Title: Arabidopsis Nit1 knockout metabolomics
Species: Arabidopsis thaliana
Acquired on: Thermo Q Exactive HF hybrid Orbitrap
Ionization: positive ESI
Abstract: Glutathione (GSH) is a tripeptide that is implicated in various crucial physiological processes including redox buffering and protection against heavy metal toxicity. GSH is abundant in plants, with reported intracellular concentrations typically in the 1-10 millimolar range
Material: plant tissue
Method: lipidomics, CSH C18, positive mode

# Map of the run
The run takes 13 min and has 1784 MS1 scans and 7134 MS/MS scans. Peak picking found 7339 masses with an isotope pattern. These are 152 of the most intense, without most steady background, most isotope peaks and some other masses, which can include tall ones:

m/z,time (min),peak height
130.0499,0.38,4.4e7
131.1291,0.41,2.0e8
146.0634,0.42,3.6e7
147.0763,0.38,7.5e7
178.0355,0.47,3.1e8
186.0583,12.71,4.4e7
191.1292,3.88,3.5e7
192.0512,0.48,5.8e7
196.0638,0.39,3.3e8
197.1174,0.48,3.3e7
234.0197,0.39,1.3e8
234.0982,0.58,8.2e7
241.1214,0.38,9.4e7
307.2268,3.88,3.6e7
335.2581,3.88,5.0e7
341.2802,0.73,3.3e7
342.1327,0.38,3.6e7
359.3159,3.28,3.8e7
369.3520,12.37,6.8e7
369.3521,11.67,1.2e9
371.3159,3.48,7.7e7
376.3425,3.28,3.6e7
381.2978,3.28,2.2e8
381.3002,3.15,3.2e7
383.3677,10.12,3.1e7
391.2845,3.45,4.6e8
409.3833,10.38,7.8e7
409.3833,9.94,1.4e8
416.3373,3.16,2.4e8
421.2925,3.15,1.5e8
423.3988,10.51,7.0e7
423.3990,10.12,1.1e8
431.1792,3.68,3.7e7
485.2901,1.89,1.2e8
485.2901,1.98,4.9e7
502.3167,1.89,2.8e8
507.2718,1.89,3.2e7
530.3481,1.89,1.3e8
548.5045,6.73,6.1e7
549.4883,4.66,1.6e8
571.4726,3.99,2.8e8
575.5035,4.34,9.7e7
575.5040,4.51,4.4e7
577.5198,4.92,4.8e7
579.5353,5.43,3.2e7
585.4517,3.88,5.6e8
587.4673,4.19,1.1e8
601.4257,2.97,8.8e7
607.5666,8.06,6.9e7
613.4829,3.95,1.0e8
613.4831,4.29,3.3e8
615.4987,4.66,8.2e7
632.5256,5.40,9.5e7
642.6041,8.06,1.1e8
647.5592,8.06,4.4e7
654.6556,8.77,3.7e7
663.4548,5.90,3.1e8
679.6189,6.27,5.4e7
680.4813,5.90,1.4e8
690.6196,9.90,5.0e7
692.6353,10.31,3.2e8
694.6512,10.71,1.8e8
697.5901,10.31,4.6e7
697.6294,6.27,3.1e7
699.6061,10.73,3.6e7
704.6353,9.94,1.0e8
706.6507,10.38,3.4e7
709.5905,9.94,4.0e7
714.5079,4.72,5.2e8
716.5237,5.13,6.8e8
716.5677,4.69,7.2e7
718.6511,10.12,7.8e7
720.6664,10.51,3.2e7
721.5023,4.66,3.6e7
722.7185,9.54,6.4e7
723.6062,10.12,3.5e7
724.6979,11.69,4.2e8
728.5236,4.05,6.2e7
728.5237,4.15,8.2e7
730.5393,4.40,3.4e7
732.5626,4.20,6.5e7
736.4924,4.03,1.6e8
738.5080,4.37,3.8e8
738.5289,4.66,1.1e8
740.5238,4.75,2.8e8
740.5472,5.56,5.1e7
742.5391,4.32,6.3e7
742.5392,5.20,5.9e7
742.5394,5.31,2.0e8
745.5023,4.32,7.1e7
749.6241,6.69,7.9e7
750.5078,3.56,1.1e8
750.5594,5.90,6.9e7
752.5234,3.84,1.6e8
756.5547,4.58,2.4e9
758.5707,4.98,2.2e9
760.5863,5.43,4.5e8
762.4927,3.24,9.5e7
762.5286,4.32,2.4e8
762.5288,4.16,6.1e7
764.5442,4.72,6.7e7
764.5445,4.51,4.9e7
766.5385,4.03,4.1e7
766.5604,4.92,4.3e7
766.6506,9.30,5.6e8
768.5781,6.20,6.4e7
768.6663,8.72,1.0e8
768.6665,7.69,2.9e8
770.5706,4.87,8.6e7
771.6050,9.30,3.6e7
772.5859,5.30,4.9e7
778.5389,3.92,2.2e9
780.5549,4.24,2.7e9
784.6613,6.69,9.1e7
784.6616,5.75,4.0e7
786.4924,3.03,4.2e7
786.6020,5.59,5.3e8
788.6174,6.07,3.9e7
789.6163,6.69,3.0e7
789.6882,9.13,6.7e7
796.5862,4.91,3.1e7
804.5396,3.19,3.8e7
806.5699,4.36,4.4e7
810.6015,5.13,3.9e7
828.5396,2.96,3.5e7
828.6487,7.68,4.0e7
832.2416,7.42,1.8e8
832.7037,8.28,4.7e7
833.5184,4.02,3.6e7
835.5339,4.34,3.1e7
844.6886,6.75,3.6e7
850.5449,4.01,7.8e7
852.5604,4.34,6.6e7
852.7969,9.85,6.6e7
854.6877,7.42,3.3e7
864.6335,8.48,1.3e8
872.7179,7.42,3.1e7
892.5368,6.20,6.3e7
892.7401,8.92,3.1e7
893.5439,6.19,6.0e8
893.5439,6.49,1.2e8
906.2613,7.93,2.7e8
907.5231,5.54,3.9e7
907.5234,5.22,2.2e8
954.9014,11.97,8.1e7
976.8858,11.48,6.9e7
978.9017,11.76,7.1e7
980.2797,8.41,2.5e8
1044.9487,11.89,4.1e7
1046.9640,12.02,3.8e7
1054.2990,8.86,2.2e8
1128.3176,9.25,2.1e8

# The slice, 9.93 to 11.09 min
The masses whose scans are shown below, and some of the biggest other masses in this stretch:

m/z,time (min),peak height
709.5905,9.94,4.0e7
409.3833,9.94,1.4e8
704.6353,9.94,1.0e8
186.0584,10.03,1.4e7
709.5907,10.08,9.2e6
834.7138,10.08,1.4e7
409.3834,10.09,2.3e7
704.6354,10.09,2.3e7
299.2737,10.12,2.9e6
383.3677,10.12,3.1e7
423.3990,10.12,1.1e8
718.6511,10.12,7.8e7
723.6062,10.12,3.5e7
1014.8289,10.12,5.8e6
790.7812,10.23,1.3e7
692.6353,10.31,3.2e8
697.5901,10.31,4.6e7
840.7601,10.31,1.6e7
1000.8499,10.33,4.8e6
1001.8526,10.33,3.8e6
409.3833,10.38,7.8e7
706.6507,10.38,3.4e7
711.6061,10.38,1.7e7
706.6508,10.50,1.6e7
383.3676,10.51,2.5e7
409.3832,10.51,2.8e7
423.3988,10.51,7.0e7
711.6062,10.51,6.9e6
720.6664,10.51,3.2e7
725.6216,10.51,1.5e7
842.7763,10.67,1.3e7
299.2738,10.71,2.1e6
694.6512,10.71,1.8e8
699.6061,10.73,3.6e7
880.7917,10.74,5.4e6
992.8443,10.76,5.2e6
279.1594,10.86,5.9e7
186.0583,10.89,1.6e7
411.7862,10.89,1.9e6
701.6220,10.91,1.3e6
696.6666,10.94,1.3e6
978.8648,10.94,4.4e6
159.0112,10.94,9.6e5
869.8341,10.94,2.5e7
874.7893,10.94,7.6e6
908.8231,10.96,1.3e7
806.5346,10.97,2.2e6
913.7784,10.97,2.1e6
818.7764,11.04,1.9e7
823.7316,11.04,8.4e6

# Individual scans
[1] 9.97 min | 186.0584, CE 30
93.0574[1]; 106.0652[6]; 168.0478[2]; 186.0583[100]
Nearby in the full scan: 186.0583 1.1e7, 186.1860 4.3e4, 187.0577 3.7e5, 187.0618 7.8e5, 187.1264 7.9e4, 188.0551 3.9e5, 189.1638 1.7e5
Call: Best ion formula, uncertain: C8H12NO2S+. The call may need more than this one scan. Estimated probability 0.81.
Fragment ions: 93.0574: C6H7N+•; 106.0652: C7H8N+ (CH4O2S lost); 168.0478: C8H10NOS+ (H2O lost); 186.0583: precursor

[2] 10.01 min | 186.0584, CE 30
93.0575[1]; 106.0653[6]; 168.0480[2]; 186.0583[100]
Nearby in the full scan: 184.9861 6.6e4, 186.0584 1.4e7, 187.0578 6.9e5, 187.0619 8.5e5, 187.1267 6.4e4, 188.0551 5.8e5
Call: Best ion formula, uncertain: C8H12NO2S+. The call may need more than this one scan. Estimated probability 0.82.
Fragment ions: 93.0575: C6H7N+•; 106.0653: C7H8N+ (CH4O2S lost); 168.0480: C8H10NOS+ (H2O lost); 186.0583: precursor

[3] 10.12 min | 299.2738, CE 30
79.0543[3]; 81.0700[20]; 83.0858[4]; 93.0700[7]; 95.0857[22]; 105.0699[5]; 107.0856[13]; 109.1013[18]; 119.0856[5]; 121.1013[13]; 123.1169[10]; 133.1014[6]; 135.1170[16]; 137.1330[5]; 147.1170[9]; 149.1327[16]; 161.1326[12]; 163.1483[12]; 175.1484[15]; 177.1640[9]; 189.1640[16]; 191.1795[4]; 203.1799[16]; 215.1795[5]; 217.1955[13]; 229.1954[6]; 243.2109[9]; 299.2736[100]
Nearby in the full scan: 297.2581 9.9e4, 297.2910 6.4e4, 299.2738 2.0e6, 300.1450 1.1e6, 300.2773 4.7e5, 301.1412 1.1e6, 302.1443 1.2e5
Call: The ion is C22H35+. Estimated probability 0.98.
Fragment ions: 79.0543: C6H7+; 81.0700: C6H9+; 83.0858: C6H11+; 93.0700: C7H9+; 95.0857: C7H11+; 105.0699: C8H9+ (C14H26 lost); 107.0856: C8H11+ (C14H24 lost); 109.1013: C8H13+ (C14H22 lost); 119.0856: C9H11+ (C13H24 lost); 123.1169: C9H15+ (C13H20 lost); 133.1014: C10H13+ (C12H22 lost); 135.1170: C10H15+ (C12H20 lost); 137.1330: C10H17+ (C12H18 lost); 147.1170: C11H15+ (C11H20 lost); 149.1327: C11H17+ (C11H18 lost); 161.1326: C12H17+ (C10H18 lost); 163.1483: C12H19+ (C10H16 lost); 175.1484: C13H19+ (C9H16 lost); 177.1640: C13H21+ (C9H14 lost); 189.1640: C14H21+ (C8H14 lost); 191.1795: C14H23+ (C8H12 lost); 203.1799: C15H23+ (C7H12 lost); 215.1795: C16H23+ (C6H12 lost); 217.1955: C16H25+ (C6H10 lost); 229.1954: C17H25+ (C5H10 lost); 243.2109: C18H27+ (C4H8 lost); 299.2736: precursor

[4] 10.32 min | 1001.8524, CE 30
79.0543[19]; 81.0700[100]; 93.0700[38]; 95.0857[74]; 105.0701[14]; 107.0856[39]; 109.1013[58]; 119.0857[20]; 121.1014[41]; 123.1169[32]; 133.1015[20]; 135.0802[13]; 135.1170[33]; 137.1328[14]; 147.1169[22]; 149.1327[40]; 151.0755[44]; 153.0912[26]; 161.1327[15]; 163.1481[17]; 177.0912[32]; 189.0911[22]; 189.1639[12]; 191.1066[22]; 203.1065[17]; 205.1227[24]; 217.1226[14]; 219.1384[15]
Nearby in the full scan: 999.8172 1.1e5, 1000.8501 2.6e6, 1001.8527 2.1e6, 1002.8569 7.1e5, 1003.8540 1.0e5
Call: Small ions: 163.1481 C12H19+, 161.1327 C12H17+, 153.0912 C9H13O2+, 151.0755 C9H11O2+, 149.1327 C11H17+, 147.1169 C11H15+, 137.1328 C10H17+, 135.1170 C10H15+, 135.0802 C9H11O+, 133.1015 C10H13+, 123.1169 C9H15+, 119.0857 C9H11+, 109.1013 C8H13+, 107.0856 C8H11+, 105.0701 C8H9+, 95.0857 C7H11+, 93.0700 C7H9+, 81.0700 C6H9+, 79.0543 C6H7+.

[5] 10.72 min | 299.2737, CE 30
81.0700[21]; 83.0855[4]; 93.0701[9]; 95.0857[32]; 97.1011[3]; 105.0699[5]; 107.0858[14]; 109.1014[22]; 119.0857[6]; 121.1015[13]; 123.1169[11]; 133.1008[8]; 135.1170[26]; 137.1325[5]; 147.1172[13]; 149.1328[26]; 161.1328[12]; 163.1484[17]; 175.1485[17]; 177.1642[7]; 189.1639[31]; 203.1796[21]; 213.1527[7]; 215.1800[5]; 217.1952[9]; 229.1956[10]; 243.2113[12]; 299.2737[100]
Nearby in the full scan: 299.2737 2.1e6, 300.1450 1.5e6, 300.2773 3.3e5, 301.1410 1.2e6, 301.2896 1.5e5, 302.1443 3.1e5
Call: The ion is C22H35+. Estimated probability 0.98.
Fragment ions: 81.0700: C6H9+; 83.0855: C6H11+; 93.0701: C7H9+; 95.0857: C7H11+; 97.1011: C7H13+; 105.0699: C8H9+ (C14H26 lost); 107.0858: C8H11+ (C14H24 lost); 109.1014: C8H13+ (C14H22 lost); 119.0857: C9H11+ (C13H24 lost); 123.1169: C9H15+ (C13H20 lost); 133.1008: C10H13+ (C12H22 lost); 135.1170: C10H15+ (C12H20 lost); 137.1325: C10H17+ (C12H18 lost); 147.1172: C11H15+ (C11H20 lost); 149.1328: C11H17+ (C11H18 lost); 161.1328: C12H17+ (C10H18 lost); 163.1484: C12H19+ (C10H16 lost); 175.1485: C13H19+ (C9H16 lost); 177.1642: C13H21+ (C9H14 lost); 189.1639: C14H21+ (C8H14 lost); 203.1796: C15H23+ (C7H12 lost); 215.1800: C16H23+ (C6H12 lost); 217.1952: C16H25+ (C6H10 lost); 229.1956: C17H25+ (C5H10 lost); 243.2113: C18H27+ (C4H8 lost); 299.2737: precursor

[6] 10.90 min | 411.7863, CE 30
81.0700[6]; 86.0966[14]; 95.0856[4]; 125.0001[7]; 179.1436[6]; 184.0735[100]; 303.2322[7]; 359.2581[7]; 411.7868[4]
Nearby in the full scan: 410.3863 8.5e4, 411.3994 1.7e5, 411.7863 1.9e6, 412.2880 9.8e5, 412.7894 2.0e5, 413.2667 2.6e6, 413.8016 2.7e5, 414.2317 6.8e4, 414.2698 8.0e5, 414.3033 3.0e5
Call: Small ions: 86.0966 C5H12N+, 81.0700 C6H9+.

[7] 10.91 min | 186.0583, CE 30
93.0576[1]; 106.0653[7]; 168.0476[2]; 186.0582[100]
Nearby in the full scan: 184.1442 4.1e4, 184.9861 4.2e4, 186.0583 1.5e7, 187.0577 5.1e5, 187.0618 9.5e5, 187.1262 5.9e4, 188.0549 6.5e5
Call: Best ion formula, uncertain: C8H12NO2S+. The call may need more than this one scan. Estimated probability 0.82.
Fragment ions: 93.0576: C6H7N+•; 106.0653: C7H8N+ (CH4O2S lost); 168.0476: C8H10NOS+ (H2O lost); 186.0582: precursor

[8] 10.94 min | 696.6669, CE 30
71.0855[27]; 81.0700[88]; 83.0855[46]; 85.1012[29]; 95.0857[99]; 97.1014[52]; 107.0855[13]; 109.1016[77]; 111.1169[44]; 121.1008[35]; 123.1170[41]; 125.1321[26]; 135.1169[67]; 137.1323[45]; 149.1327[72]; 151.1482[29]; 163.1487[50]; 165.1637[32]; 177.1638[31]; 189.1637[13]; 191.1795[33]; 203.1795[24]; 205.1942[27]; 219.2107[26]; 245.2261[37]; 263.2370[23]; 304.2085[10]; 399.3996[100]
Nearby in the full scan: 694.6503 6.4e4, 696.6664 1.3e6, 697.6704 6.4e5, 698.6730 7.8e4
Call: Ion C47H86NO2+, likely [M+NH4]+ of C47H82O2; structure open. Estimated probability 0.99.
Fragment ions: 71.0855: C5H11+; 81.0700: C6H9+; 83.0855: C6H11+; 85.1012: C6H13+; 95.0857: C7H11+; 97.1014: C7H13+; 107.0855: C8H11+; 109.1016: C8H13+; 111.1169: C8H15+; 123.1170: C9H15+; 125.1321: C9H17+; 135.1169: C10H15+; 137.1323: C10H17+; 149.1327: C11H17+; 151.1482: C11H19+; 163.1487: C12H19+; 165.1637: C12H21+; 177.1638: C13H21+; 189.1637: C14H21+; 191.1795: C14H23+; 203.1795: C15H23+; 219.2107: C16H27+; 245.2261: C18H29+; 263.2370: C18H31O+; 399.3996: C29H51+
Candidates for C47H82O2 [M+NH4]+, with the chance of each: CCCCCC=CCC=CCCCCCCCC(=O)OCCC(CCC(C)C1CCC2C3CCC4CCCCC4(C)C3CCC12C)C(C)C (0.10); CCCCCCCCCCCCCC=CC=CC(=O)OC1CCC2(C)C(CCC3C2CCC2(C)C(C(C)CCC(CC)C(C)C)CCC32)C1 (0.09); other (0.81)

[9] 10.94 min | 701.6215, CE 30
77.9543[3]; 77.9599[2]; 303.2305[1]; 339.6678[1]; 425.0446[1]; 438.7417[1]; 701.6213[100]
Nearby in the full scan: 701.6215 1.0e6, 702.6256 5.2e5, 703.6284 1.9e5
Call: Appears at about the same time as scan 8, and together they fit one molecule, C47H82O2, as [M+NH4]+ there and [M+Na]+ here. That would make the ion C47H82NaO2+.

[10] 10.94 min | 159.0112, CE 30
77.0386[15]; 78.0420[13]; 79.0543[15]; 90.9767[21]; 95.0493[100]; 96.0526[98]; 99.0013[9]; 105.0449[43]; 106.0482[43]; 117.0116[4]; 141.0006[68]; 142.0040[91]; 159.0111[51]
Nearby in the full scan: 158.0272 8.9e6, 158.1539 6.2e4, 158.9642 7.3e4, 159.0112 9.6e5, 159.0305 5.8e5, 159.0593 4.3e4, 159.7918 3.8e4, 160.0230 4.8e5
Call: C6H6O3S, seen as [M+H]+; assigned to Benzenesulfonic acid, O=S(=O)(O)c1ccccc1. Some main peaks are unassigned, so the spectrum may be mixed.

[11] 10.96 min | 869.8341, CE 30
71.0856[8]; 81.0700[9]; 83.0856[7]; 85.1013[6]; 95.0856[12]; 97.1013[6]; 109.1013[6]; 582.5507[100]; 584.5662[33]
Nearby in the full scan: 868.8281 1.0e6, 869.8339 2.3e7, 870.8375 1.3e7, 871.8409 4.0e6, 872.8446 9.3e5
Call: Small ions: 109.1013 C8H13+, 97.1013 C7H13+, 95.0856 C7H11+, 85.1013 C6H13+, 83.0856 C6H11+, 81.0700 C6H9+, 71.0856 C5H11+.

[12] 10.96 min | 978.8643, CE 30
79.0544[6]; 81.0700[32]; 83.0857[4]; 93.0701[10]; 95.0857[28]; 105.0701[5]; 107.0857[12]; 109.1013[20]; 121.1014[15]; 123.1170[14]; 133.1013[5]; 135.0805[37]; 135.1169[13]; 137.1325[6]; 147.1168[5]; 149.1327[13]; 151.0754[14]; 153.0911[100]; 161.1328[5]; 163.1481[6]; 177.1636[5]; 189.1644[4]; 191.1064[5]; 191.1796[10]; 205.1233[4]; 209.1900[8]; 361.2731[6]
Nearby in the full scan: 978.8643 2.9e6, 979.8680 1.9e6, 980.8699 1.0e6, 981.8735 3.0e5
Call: Small ions: 163.1481 C12H19+, 153.0911 C9H13O2+, 151.0754 C9H11O2+, 149.1327 C11H17+, 137.1325 C10H17+, 135.1169 C10H15+, 135.0805 C9H11O+, 123.1170 C9H15+, 109.1013 C8H13+, 107.0857 C8H11+, 105.0701 C8H9+, 95.0857 C7H11+, 93.0701 C7H9+, 81.0700 C6H9+, 79.0544 C6H7+.

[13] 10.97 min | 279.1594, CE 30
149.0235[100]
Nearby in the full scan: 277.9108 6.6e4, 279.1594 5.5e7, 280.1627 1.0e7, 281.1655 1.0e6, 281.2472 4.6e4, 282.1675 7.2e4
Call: [M+H]+ of C16H22O4; a weak lead is Dibutyl phthalate, CCCCOC(=O)c1ccccc1C(=O)OCCCC or something close to it. Estimated probability 0.64.
Fragment ions: 149.0235: C8H5O3+ (C8H18O lost)
Candidates for C16H22O4 [M+H]+, with the chance of each: Dibutyl phthalate, CCCCOC(=O)c1ccccc1C(=O)OCCCC (0.48); Diisobutyl phthalate, CC(C)COC(=O)c1ccccc1C(=O)OCC(C)C (0.07); Octyl hydrogen phthalate, CCCCCCCCOC(=O)c1ccccc1C(=O)O (0.06); Butyl isobutyl phthalate, CCCCOC(=O)c1ccccc1C(=O)OCC(C)C (0.03); other (0.36)

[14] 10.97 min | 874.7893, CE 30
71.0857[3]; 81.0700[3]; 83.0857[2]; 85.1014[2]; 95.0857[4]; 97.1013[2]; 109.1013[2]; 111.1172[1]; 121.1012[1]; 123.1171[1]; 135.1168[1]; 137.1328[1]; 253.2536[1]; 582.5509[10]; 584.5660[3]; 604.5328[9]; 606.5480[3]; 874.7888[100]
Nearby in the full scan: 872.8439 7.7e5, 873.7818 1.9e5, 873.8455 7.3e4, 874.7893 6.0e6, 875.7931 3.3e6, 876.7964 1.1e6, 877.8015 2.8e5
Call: Small ions: 135.1168 C10H15+, 123.1171 C9H15+, 111.1172 C8H15+, 109.1013 C8H13+, 97.1013 C7H13+, 95.0857 C7H11+, 85.1014 C6H13+, 83.0857 C6H11+, 81.0700 C6H9+, 71.0857 C5H11+.

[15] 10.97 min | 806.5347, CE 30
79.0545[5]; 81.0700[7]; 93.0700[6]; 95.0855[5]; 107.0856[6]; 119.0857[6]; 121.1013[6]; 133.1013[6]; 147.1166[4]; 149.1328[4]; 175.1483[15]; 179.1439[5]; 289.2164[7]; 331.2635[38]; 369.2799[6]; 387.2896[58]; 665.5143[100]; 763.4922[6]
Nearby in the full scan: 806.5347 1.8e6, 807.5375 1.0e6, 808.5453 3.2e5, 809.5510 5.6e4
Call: Best ion formula, uncertain: C45H77NO9P+. Estimated probability 0.86. Class: Glycerophospholipids.
Fragment ions: 79.0545: C6H7+; 81.0700: C6H9+; 93.0700: C7H9+; 95.0855: C7H11+; 107.0856: C8H11+; 119.0857: C9H11+; 133.1013: C10H13+; 147.1166: C11H15+; 149.1328: C11H17+; 175.1483: C13H19+; 179.1439: C12H19O+; 289.2164: C19H29O2+; 331.2635: C22H35O2+; 369.2799: C25H37O2+; 387.2896: C25H39O3+; 665.5143: C43H69O5+ (C2H8NO4P lost); 763.4922: C43H72O9P+ (C2H5N lost)

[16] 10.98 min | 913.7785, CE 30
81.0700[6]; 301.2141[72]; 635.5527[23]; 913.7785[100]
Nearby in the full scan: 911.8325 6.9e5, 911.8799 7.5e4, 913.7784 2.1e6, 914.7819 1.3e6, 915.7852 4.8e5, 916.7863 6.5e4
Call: Best ion formula, uncertain: C63H102NaO2+. Another ion of the same compound would help confirm this. Estimated probability 0.71.
Fragment ions: 81.0700: C6H9+; 301.2141: C18H30NaO2+; 913.7785: precursor

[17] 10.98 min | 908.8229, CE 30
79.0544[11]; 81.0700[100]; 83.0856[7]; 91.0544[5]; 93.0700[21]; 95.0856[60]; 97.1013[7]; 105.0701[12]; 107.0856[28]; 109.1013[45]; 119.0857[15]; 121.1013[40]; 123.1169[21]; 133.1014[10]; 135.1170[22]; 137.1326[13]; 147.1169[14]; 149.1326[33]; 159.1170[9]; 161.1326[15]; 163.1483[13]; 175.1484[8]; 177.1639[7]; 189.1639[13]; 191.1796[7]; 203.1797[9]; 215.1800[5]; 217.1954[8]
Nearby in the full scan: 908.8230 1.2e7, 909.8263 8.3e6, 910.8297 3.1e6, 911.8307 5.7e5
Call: Ion C63H106NO2+, likely [M+NH4]+ of C63H102O2; structure open. Estimated probability 0.72.
Fragment ions: 79.0544: C6H7+; 81.0700: C6H9+; 83.0856: C6H11+; 91.0544: C7H7+; 93.0700: C7H9+; 95.0856: C7H11+; 97.1013: C7H13+; 105.0701: C8H9+; 107.0856: C8H11+; 109.1013: C8H13+; 119.0857: C9H11+; 123.1169: C9H15+; 133.1014: C10H13+; 135.1170: C10H15+; 137.1326: C10H17+; 147.1169: C11H15+; 149.1326: C11H17+; 159.1170: C12H15+; 161.1326: C12H17+; 163.1483: C12H19+; 175.1484: C13H19+; 177.1639: C13H21+; 189.1639: C14H21+; 191.1796: C14H23+; 203.1797: C15H23+; 215.1800: C16H23+; 217.1954: C16H25+
Candidates for C63H102O2 [M+NH4]+, with the chance of each: CCC=CCC=CCC=CCCCCCCCC(=O)OCC=C(C)CCC=C(C)CCC=C(C)CCC=C(C)CCC=C(C)CCC=C(C)CCC=C(C)CCC=C(C)CCC=C(C)C (0.10); other (0.90)

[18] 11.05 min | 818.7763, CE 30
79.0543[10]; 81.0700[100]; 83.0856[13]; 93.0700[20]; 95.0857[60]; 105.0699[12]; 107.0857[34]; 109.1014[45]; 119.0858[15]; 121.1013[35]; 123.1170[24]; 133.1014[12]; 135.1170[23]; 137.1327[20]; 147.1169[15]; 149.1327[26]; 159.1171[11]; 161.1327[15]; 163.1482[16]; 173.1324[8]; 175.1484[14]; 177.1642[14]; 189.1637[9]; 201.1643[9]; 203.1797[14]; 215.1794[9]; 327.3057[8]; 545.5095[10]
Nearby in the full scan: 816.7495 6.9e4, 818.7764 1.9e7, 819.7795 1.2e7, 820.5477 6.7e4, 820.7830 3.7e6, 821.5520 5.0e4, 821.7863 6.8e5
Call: Small ions: 173.1324 C13H17+, 163.1482 C12H19+, 161.1327 C12H17+, 159.1171 C12H15+, 149.1327 C11H17+, 147.1169 C11H15+, 137.1327 C10H17+, 135.1170 C10H15+, 133.1014 C10H13+, 123.1170 C9H15+, 119.0858 C9H11+, 109.1014 C8H13+, 107.0857 C8H11+, 105.0699 C8H9+, 95.0857 C7H11+, 93.0700 C7H9+, 83.0856 C6H11+, 81.0700 C6H9+, 79.0543 C6H7+.

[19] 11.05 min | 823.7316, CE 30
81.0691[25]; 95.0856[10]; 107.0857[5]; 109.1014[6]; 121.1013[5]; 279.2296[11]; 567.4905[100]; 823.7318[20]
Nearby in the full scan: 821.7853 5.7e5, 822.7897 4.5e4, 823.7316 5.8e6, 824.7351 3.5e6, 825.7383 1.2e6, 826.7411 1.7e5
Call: Small ions: 109.1014 C8H13+, 95.0856 C7H11+.

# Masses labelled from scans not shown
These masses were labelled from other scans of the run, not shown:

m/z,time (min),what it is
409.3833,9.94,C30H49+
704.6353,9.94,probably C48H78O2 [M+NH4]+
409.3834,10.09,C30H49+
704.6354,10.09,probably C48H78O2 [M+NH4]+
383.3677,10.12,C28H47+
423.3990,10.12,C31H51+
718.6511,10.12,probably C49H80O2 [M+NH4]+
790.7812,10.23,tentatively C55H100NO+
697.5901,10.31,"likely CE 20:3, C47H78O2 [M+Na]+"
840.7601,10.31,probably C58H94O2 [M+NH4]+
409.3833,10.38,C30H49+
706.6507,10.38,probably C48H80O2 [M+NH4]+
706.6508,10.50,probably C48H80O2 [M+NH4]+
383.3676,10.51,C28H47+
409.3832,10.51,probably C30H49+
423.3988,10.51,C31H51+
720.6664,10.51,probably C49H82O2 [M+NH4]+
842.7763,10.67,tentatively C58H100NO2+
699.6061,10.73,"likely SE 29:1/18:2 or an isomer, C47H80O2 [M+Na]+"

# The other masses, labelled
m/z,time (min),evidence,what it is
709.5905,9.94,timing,probably [M+Na]+ of the molecule that gives 704.6353 (C48H78O2)
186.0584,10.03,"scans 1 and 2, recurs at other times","tentatively C8H12NO2S+ (perhaps background, or a peak's tail)"
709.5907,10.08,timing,probably [M+Na]+ of the molecule that gives 704.6354 (C48H78O2)
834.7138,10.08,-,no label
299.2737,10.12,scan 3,C22H35+
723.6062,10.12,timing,probably [M+Na]+ of the molecule that gives 718.6511 (C49H80O2)
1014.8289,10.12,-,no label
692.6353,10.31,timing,probably [M+NH4]+ of the molecule that gives 697.5901 (likely CE 20:3)
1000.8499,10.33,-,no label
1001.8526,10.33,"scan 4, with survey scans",probably an isotope peak of 1000.8499
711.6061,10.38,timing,probably [M+Na]+ of the molecule that gives 706.6507 (C48H80O2)
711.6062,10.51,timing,probably [M+Na]+ of the molecule that gives 706.6508 (C48H80O2)
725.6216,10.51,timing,probably [M+Na]+ of the molecule that gives 720.6664 (C49H82O2)
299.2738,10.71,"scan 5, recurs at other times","C22H35+ (perhaps background, or a peak's tail)"
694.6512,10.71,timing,probably [M+NH4]+ of the molecule that gives 699.6061 (likely SE 29:1/18:2 or an isomer)
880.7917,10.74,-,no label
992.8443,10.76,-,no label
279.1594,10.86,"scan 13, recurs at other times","tentatively Dibutyl phthalate or an isomer, C16H22O4 [M+H]+, usually a lab contaminant (perhaps background, or a peak's tail)"
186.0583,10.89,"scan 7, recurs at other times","tentatively C8H12NO2S+ (perhaps background, or a peak's tail)"
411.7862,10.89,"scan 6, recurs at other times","no label (perhaps background, or a peak's tail)"
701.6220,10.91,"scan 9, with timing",probably [M+Na]+ of the molecule that gives 696.6666 (C47H82O2)
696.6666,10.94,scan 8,probably C47H82O2 [M+NH4]+
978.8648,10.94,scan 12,no label
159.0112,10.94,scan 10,"likely Benzenesulfonic acid, C6H6O3S [M+H]+ (the spectrum may be mixed), usually a lab contaminant"
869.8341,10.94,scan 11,no label
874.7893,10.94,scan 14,no label
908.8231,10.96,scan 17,probably C63H102O2 [M+NH4]+
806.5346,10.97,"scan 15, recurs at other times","tentatively C45H77NO9P+ (perhaps background, or a peak's tail)"
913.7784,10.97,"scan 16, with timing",probably [M+Na]+ of the molecule that gives 908.8231 (C63H102O2)
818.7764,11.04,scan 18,no label
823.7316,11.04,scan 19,no label

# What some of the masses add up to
- At 9.94 min, 2 masses probably come from one molecule, C48H78O2: 704.6353 [M+NH4]+ and 709.5905 [M+Na]+.
- At 10.09 min, 2 masses probably come from one molecule, C48H78O2: 704.6354 [M+NH4]+ and 709.5907 [M+Na]+.
- At 10.12 min, 2 masses probably come from one molecule, C49H80O2: 718.6511 [M+NH4]+ and 723.6062 [M+Na]+.
- At 10.31 min, 2 masses probably come from one molecule, likely CE 20:3 (C47H78O2): 697.5901 [M+Na]+ and 692.6353 [M+NH4]+.
- At 10.38 min, 2 masses probably come from one molecule, C48H80O2: 706.6507 [M+NH4]+ and 711.6061 [M+Na]+.
- At 10.50 min, 2 masses probably come from one molecule, C48H80O2: 706.6508 [M+NH4]+ and 711.6062 [M+Na]+.
- At 10.51 min, 2 masses probably come from one molecule, C49H82O2: 720.6664 [M+NH4]+ and 725.6216 [M+Na]+.
- At 10.73 min, 2 masses probably come from one molecule, likely SE 29:1/18:2 or an isomer (C47H80O2): 699.6061 [M+Na]+ and 694.6512 [M+NH4]+.
- At 10.94 min, 2 masses probably come from one molecule, C47H82O2: 696.6666 [M+NH4]+ and 701.6220 [M+Na]+.
- At 10.96 min, 2 masses probably come from one molecule, C63H102O2: 908.8231 [M+NH4]+ and 913.7784 [M+Na]+.